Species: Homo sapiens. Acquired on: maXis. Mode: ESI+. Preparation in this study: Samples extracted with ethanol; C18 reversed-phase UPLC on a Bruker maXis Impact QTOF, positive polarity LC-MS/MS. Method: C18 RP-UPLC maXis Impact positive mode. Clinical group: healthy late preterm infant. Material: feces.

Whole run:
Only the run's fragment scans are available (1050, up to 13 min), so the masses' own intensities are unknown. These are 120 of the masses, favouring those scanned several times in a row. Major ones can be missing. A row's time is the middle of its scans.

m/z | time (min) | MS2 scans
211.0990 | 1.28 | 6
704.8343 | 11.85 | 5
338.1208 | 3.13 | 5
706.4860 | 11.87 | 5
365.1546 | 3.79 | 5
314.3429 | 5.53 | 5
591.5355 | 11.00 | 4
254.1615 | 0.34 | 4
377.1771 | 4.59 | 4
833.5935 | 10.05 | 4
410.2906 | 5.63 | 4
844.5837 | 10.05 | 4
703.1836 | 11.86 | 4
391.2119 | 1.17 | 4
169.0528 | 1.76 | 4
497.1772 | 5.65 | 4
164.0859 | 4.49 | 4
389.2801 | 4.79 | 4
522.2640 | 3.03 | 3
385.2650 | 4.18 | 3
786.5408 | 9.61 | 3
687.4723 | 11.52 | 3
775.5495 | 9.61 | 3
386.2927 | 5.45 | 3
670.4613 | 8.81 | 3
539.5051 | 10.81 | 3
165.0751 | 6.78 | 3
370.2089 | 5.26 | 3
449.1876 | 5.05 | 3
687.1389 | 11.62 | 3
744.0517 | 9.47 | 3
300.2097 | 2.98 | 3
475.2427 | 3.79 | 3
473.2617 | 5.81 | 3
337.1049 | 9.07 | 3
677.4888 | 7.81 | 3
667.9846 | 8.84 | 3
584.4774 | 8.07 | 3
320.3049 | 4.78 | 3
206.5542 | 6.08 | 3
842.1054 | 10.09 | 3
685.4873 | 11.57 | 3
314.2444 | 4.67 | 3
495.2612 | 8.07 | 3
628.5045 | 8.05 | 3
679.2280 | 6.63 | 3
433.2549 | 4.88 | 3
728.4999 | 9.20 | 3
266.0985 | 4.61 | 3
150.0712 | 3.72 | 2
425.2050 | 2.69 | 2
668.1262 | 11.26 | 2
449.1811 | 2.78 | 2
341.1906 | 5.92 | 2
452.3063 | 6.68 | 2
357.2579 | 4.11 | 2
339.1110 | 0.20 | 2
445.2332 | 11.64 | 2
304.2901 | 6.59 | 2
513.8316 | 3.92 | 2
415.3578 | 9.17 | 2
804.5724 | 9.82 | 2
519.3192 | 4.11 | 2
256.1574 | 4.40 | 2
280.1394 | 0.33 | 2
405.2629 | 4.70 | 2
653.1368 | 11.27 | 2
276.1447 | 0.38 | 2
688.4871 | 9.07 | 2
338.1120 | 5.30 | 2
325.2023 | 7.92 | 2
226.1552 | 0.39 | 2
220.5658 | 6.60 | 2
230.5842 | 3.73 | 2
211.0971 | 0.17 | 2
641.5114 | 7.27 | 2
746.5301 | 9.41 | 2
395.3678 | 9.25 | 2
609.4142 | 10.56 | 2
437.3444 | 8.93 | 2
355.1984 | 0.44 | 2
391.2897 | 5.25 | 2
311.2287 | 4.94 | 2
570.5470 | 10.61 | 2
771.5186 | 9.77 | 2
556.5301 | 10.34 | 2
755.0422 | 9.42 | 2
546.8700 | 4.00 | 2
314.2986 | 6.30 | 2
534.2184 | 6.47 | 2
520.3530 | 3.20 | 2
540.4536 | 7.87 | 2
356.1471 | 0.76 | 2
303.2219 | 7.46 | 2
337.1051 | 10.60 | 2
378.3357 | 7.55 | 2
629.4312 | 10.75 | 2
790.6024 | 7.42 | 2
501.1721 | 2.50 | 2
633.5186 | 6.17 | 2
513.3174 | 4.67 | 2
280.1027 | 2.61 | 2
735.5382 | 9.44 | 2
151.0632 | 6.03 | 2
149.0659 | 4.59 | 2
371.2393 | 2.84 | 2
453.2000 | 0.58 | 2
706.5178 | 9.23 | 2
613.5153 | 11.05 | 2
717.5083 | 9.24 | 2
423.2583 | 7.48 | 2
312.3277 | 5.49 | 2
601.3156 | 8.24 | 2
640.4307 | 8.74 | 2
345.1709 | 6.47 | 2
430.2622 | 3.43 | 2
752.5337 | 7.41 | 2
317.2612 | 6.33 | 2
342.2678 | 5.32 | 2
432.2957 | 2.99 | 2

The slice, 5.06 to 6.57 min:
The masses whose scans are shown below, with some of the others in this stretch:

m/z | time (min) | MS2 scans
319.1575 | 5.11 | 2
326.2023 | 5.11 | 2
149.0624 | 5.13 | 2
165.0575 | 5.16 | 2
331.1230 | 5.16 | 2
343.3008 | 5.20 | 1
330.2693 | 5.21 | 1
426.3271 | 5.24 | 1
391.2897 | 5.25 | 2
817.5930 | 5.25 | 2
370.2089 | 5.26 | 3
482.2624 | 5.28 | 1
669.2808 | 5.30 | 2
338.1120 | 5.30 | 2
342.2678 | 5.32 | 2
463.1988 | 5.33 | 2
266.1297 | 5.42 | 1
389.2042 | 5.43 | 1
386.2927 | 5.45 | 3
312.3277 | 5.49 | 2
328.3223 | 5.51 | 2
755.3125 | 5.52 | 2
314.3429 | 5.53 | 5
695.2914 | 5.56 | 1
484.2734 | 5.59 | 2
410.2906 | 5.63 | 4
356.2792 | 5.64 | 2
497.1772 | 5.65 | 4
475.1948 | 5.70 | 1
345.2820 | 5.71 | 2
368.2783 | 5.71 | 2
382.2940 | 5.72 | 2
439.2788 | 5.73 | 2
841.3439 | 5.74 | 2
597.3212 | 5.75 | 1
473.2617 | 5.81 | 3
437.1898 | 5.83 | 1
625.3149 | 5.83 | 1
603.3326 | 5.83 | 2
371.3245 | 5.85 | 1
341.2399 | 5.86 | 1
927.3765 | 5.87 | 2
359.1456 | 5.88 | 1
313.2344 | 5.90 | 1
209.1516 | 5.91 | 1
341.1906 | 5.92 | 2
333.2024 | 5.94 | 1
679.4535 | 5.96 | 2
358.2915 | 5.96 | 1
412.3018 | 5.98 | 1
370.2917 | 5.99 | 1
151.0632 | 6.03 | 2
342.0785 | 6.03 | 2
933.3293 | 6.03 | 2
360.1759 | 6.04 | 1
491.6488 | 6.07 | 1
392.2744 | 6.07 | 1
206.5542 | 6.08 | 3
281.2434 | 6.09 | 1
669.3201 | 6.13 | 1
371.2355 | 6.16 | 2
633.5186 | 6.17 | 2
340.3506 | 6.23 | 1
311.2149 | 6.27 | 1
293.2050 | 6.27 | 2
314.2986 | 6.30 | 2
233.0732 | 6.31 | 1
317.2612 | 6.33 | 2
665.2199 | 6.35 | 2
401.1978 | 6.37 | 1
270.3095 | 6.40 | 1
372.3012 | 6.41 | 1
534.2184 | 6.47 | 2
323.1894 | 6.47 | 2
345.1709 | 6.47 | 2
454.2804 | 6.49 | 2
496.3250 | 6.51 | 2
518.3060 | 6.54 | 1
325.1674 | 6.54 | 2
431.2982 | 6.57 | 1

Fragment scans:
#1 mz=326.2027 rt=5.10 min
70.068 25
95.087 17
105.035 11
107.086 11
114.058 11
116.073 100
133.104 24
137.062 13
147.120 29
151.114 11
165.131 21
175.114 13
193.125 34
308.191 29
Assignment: Mass differences fit H2O to 308.191. Low-mass fragments fit 151.114 C10H15O+, 95.087 C7H11+.

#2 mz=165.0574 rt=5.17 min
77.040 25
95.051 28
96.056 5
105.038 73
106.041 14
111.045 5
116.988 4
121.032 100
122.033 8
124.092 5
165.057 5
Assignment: Formula candidates: C6H13O3S+, score 0.39.

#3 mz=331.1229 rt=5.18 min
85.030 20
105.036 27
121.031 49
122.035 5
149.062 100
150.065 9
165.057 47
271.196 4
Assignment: Low-mass fragments fit 85.030 C4H5O2+. Formula candidates: C16H19N4O2S+, score 0.46.

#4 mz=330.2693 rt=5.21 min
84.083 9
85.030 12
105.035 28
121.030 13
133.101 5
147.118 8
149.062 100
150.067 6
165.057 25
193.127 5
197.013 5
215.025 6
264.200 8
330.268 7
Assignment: Low-mass fragments fit 85.030 C4H5O2+, 84.083 C5H10N+.

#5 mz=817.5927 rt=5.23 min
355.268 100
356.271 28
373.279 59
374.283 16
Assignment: The ion is C48H81O10+.

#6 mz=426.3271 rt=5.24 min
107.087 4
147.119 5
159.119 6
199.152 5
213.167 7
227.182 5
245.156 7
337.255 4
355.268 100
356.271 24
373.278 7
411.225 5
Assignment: Ion formula probably C24H44NO5+. A better scan would help confirm this. (p = 0.74).
Ranked candidates for C24H40O5 [M+NH4]+:
- Muricholic acid, CC(CCC(=O)O)C1CCC2C3C(O)C(O)C4CC(O)CCC4(C)C3CCC12C 0.18
- cholic acid, CC(CCC(=O)O)C1CCC2C3C(O)CC4CC(O)CCC4(C)C3CC(O)C12C 0.06
- something else 0.76
Peak assignments:
- 107.087: C8H11+
- 147.119: C11H15+
- 213.167: C16H21+
- 227.182: C17H23+
- 337.255: C24H33O+
- 355.268: C24H35O2+
- 373.278: C24H37O3+ loss of 2 H2O + NH3

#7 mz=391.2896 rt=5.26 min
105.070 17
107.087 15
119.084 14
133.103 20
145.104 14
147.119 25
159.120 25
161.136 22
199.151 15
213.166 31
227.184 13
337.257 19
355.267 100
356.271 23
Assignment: Ion formula probably C24H39O4+. (p = 0.88). Likely class: Steroids and steroid derivatives. A better scan would help confirm this.
Ranked candidates:
- CC(CCC(=O)O)C1CCC2C3CC(=O)C4CC(O)CCC4(C)C3CCC12C as [M+H]+ 0.13
- 3beta,7beta-Dihydroxychol-5-en-24-oic Acid, CC(CCC(=O)O)C1CCC2C3C(O)C=C4CC(O)CCC4(C)C3CCC12C as [M+H]+ 0.05
- Muricholic acid, CC(CCC(=O)O)C1CCC2C3C(O)C(O)C4CC(O)CCC4(C)C3CCC12C as [M+H-H2O]+ 0.03
- 12alpha-hydroxy-3-oxo-5beta-cholan-24-oate, CC(CCC(=O)O)C1CCC2C3CCC4CC(=O)CCC4(C)C3CC(O)C12C as [M+H]+ 0.03
- something else 0.76
Peak assignments:
- 105.070: C8H9+
- 107.087: C8H11+
- 119.084: C9H11+
- 133.103: C10H13+
- 147.119: C11H15+
- 213.166: C16H21+ loss of C8H18O4
- 337.257: C24H33O+ loss of 3 H2O
- 355.267: C24H35O2+ loss of 2 H2O

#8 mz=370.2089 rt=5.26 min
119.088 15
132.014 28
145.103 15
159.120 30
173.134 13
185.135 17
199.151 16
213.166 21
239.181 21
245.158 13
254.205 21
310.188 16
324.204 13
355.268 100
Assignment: Ion formula probably C19H32NO4S+. A better scan would help confirm this. (p = 0.86).
Peak assignments:
- 119.088: C6H15S+
- 159.120: C9H19S+
- 173.134: C13H17+ loss of C6H15NO4S
- 245.158: C13H25O2S+ loss of C6H7NO2

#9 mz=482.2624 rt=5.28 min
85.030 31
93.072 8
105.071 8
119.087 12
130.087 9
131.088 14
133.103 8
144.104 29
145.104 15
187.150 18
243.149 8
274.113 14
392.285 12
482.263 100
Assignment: Low-mass fragments fit 93.072 C7H9+, 85.030 C4H5O2+.

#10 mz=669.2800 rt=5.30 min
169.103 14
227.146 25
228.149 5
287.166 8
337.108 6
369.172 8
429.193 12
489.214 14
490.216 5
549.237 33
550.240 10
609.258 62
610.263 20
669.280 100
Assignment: Ion formula probably C30H46NaO15+. A better scan would help confirm this. (p = 0.72).
Peak assignments:
- 169.103: C13H13+
- 227.146: C16H19O+
- 287.166: C18H23O3+
- 489.214: C24H34NaO9+ loss of C6H12O6
- 669.280: C30H46NaO15+ precursor

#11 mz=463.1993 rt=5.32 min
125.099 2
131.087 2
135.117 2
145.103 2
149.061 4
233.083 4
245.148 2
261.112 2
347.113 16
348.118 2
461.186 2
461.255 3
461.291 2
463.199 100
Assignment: Ion formula probably C22H32NaO9+. A better scan would help confirm this. (p = 0.76).
Peak assignments:
- 131.087: C10H11+
- 135.117: C10H15+
- 149.061: C9H9O2+
- 233.083: C13H13O4+
- 347.113: C16H20NaO7+ loss of C6H12O2
- 463.199: C22H32NaO9+ precursor

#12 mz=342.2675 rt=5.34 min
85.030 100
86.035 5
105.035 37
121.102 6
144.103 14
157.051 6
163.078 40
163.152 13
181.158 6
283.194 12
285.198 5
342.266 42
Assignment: A weak lead: CAR 12:1, C19H36NO4, [M]+. (p = 0.62).
Peak assignments:
- 85.030: C4H5O2+
- 105.035: C7H5O+
- 121.102: C9H13+
- 144.103: C7H14NO2+ loss of C12H22O2
- 157.051: C7H9O4+ loss of C12H27N
- 181.158: C12H21O+ loss of C7H15NO3
- 283.194: C16H27O4+ loss of C3H9N
- 342.266: C19H36NO4+ precursor

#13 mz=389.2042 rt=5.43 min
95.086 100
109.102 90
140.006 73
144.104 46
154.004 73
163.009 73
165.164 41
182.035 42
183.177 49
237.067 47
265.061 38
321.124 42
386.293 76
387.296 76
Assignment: Low-mass fragments fit 109.102 C8H13+, 95.086 C7H11+.

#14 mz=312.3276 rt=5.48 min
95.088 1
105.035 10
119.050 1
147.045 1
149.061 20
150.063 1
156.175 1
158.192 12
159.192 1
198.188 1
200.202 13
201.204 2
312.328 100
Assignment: Low-mass fragments fit 158.192 C10H24N+, 156.175 C10H22N+.

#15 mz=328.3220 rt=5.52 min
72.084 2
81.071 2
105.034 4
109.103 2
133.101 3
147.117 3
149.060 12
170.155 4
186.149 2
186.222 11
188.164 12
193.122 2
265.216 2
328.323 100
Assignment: C20H42NO2+; most likely C20H42NO2 as [M]+. No structure assigned. (p = 0.81).
Ranked candidates for C20H41NO2 [M]+:
- 8-[decyl(dimethyl)azaniumyl]octanoate, CCCCCCCCCC[N+](C)(C)CCCCCCCC(=O)[O-] 0.16
- something else 0.84
Peak assignments:
- 81.071: C6H9+
- 109.103: C8H13+
- 133.101: C10H13+
- 147.117: C11H15+
- 170.155: C10H20NO+ loss of C10H22O
- 186.149: C10H20NO2+ loss of C10H22
- 186.222: C12H28N+ loss of C8H14O2
- 188.164: C10H22NO2+ loss of C10H20
- 328.323: C20H42NO2+ precursor

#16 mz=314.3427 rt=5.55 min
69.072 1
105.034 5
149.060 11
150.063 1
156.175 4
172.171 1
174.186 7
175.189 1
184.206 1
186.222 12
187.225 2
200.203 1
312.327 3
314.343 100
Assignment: [M]+ of C20H44NO; a weak lead is decyl-(8-hydroxyoctyl)-dimethylazanium, CCCCCCCCCC[N+](C)(C)CCCCCCCCO or something close to it. (p = 0.61).
Peak assignments:
- 69.072: C5H9+
- 156.175: C10H22N+ loss of C10H22O
- 172.171: C10H22NO+ loss of C10H22
- 174.186: C10H24NO+ loss of C10H20
- 184.206: C12H26N+ loss of C8H18O
- 186.222: C12H28N+ loss of C8H16O
- 200.203: C12H26NO+ loss of C8H18
- 314.343: C20H44NO+ precursor

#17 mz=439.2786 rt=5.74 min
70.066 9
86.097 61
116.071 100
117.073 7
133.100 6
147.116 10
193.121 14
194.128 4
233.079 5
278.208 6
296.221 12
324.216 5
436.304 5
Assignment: Ion formula probably C23H39N2O6+. (p = 0.86).
Ranked candidates for C23H38N2O6 [M+H]+:
- CCC(C)C(NC(=O)CC1CCC(=O)C1CCCCCO)C(=O)N1CCCC1C(=O)O (in silico) 0.17
- something else 0.83
Peak assignments:
- 70.066: C4H8N+
- 86.097: C5H12N+
- 116.071: C5H10NO2+
- 133.100: C10H13+
- 147.116: C11H15+
- 193.121: C12H17O2+
- 296.221: C17H30NO3+ loss of C6H9NO3
- 324.216: C18H30NO4+ loss of C5H9NO2

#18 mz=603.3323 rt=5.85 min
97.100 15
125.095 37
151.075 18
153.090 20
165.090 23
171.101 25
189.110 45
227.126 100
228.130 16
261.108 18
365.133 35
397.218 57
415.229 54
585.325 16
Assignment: Ion formula probably C30H51O12+. This ion alone may not settle the call. (p = 0.88).
Peak assignments:
- 97.100: C7H13+
- 125.095: C8H13O+
- 151.075: C9H11O2+
- 153.090: C9H13O2+
- 165.090: C10H13O2+
- 171.101: C9H15O3+
- 189.110: C9H17O4+
- 227.126: C12H19O4+
- 397.218: C21H33O7+
- 415.229: C21H35O8+ loss of C9H16O4
- 585.325: C30H49O11+ loss of H2O

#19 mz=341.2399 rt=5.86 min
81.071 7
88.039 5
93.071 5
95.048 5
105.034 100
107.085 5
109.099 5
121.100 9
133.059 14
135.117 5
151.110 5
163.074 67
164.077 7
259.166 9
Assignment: Low-mass fragments fit 93.071 C7H9+, 88.039 C3H6NO2+, 81.071 C6H9+.

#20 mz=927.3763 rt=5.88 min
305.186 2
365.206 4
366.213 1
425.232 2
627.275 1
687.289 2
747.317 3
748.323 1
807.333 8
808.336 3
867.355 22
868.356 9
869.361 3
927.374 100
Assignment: Mass differences fit C2H4O2 to 867.355, C6H12O6 to 747.317.

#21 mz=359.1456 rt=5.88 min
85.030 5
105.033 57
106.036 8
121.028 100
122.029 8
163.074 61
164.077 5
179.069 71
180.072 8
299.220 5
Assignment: C20H23O6+; most likely C20H22O6 as [M+H]+. No structure assigned. (p = 0.86). Likely class: Benzene and substituted derivatives. A better scan would help confirm this.
Peak assignments:
- 85.030: C4H5O2+
- 105.033: C7H5O+
- 121.028: C7H5O2+
- 163.074: C10H11O2+ loss of C10H12O4
- 179.069: C10H11O3+ loss of C10H12O3

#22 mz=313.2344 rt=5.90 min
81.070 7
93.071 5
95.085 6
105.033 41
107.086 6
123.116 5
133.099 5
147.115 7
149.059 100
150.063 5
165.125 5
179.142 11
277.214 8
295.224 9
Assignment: The ion is C18H33O4+. A better scan would help confirm this. (p = 0.92).
Peak assignments:
- 81.070: C6H9+
- 93.071: C7H9+
- 95.085: C7H11+
- 105.033: C7H5O+
- 107.086: C8H11+
- 123.116: C9H15+ loss of C9H18O4
- 147.115: C11H15+
- 149.059: C9H9O2+
- 179.142: C12H19O+ loss of C6H14O3
- 277.214: C18H29O2+ loss of 2 H2O

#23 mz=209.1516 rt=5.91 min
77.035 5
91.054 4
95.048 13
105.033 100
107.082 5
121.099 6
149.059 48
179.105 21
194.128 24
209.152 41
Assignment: C13H21O2+; most likely C13H20O2 as [M+H]+. No structure assigned. A better scan would help confirm this. (p = 0.71).
Peak assignments:
- 91.054: C7H7+ loss of C6H14O2
- 95.048: C6H7O+ loss of C7H14O
- 105.033: C7H5O+
- 179.105: C11H15O2+ loss of C2H6
- 209.152: C13H21O2+ precursor

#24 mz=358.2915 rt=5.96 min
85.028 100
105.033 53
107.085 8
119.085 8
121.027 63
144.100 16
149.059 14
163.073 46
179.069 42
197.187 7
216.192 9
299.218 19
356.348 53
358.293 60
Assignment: The ion is C20H40NO4+. (p = 0.91). Likely class: Fatty Acyls. A better scan would help confirm this.
Peak assignments:
- 85.028: C4H5O2+
- 105.033: C7H5O+
- 107.085: C8H11+
- 119.085: C9H11+
- 121.027: C7H5O2+
- 144.100: C7H14NO2+
- 149.059: C9H9O2+
- 358.293: C20H40NO4+ precursor

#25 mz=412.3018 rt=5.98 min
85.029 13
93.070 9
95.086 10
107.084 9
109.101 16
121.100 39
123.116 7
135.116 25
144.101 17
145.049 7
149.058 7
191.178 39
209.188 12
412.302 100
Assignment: A weak lead: CAR 16:2;O, C23H41NO5, [M+H]+. (p = 0.53).
Peak assignments:
- 85.029: C4H5O2+
- 93.070: C7H9+
- 95.086: C7H11+
- 107.084: C8H11+
- 109.101: C8H13+
- 121.100: C9H13+
- 123.116: C9H15+
- 135.116: C10H15+
- 144.101: C7H14NO2+
- 145.049: C6H9O4+
- 191.178: C14H23+
- 412.302: C23H42NO5+ precursor

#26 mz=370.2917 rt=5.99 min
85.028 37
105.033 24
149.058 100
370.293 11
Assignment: A weak lead: CAR 14:1, C21H40NO4, [M]+. A better scan would help confirm this. (p = 0.58).
Peak assignments:
- 85.028: C4H5O2+
- 105.033: C7H5O+
- 149.058: C9H9O2+
- 370.293: C21H40NO4+ precursor

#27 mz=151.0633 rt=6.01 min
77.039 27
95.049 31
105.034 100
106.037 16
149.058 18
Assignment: C6H7N4O+; most likely C6H6N4O as [M+H]+. No structure assigned. A better scan would help confirm this. (p = 0.75)

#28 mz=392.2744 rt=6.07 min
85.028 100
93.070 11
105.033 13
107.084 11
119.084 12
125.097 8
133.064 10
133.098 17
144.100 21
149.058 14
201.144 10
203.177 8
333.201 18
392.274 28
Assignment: Ion formula probably C21H39NNaO4+. This ion alone may not settle the call. (p = 0.74).
Peak assignments:
- 93.070: C7H9+
- 125.097: C8H13O+
- 149.058: C7H10NaO2+
- 333.201: C18H30NaO4+ loss of C3H9N
- 392.274: C21H39NNaO4+ precursor

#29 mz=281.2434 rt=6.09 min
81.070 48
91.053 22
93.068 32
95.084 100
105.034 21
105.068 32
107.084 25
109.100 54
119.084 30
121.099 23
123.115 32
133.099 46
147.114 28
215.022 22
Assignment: Unassigned.

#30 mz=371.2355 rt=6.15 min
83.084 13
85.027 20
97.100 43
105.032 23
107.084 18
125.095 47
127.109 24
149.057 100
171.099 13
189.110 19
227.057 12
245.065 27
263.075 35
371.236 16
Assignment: Low-mass fragments fit 97.100 C7H13+, 83.084 C6H11+.

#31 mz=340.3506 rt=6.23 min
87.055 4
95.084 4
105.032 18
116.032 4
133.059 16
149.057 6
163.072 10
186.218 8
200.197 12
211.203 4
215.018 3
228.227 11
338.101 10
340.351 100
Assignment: Low-mass fragments fit 87.055 C3H7N2O+.

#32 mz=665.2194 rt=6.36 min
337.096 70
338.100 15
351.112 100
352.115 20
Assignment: Formula candidates: C33H38NaO13+, score 0.09.

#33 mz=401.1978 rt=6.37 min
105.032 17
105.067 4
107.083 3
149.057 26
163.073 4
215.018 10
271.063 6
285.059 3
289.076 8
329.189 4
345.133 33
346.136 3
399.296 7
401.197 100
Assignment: Mass differences fit C4H8 to 345.133. Formula candidates: C24H25N4O2+, score 0.24.

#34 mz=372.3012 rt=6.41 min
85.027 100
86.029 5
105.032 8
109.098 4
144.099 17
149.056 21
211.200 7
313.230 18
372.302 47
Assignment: Mass differences fit C3H9N to 313.230. Formula candidates: C23H38N3O+, score 0.09.

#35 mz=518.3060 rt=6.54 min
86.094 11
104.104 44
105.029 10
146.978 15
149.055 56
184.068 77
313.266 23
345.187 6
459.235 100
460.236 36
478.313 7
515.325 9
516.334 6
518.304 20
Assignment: Mass differences fit C3H9N to 459.235. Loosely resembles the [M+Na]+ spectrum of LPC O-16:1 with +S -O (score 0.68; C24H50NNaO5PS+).

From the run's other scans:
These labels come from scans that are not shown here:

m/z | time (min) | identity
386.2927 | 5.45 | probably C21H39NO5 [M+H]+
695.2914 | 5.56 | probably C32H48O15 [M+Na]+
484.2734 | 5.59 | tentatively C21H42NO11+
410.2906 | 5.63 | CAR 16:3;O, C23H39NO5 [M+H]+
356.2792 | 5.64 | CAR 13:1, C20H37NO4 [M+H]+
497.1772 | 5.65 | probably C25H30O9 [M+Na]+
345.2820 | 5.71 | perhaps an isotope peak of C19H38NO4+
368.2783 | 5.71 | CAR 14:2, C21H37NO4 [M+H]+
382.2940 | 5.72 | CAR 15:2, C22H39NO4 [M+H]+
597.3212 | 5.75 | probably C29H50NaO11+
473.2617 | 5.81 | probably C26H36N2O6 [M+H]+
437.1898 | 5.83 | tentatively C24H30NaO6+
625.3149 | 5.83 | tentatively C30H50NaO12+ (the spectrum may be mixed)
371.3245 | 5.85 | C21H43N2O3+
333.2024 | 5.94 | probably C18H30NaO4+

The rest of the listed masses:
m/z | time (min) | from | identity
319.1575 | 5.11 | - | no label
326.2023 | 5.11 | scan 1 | no label
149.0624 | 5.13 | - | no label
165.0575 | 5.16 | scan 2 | no label
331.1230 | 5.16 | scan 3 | no label
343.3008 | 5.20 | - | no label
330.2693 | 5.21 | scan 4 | no label
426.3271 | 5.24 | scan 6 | tentatively C24H44NO5+
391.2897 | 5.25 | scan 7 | tentatively C24H39O4+
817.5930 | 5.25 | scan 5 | probably C48H81O10+
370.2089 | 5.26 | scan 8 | tentatively C19H32NO4S+
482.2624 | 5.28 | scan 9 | no label
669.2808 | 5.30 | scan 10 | tentatively C30H46NaO15+
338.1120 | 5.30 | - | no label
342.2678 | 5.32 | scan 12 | tentatively CAR 12:1, C19H36NO4 [M]+
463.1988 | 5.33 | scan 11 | tentatively C22H32NaO9+
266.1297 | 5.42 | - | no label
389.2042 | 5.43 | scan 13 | no label
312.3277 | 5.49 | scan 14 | no label
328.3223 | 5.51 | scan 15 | probably C20H42NO2 [M]+
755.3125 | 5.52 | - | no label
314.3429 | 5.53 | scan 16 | tentatively decyl-(8-hydroxyoctyl)-dimethylazanium or an isomer, C20H44NO [M]+, usually a lab contaminant
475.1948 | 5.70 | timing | probably [M+H]+ of the molecule that gives 497.1772 (C25H30O9)
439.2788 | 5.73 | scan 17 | tentatively C23H39N2O6+
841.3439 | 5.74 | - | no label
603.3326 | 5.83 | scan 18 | tentatively C30H51O12+
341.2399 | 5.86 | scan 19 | no label
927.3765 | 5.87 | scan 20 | no label
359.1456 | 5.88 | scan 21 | probably C20H22O6 [M+H]+
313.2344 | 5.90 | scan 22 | probably C18H33O4+
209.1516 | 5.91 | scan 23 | probably C13H20O2 [M+H]+
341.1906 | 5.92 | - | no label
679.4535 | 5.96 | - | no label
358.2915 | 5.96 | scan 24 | probably C20H40NO4+
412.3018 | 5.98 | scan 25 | tentatively CAR 16:2;O, C23H41NO5 [M+H]+
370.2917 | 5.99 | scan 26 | tentatively CAR 14:1, C21H40NO4 [M]+
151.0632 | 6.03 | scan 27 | probably C6H6N4O [M+H]+
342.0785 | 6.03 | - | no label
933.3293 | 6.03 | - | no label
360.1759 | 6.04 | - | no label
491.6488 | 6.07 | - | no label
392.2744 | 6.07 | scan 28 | tentatively C21H39NNaO4+
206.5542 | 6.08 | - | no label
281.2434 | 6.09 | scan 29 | no label
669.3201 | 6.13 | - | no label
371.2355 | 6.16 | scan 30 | no label
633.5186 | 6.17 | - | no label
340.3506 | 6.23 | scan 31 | no label
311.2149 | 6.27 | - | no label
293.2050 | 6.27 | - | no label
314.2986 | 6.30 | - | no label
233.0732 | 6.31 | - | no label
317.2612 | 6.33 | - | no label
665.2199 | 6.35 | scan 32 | no label
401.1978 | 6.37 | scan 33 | no label
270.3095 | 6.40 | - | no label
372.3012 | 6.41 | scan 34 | no label
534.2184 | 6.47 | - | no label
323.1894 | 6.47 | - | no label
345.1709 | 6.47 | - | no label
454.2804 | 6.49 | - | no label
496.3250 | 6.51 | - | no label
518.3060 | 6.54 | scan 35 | no label
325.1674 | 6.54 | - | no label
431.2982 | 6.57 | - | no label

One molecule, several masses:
- At 5.65 min, 2 masses probably come from one molecule, C25H30O9: 497.1772 [M+Na]+ and 475.1948 [M+H]+.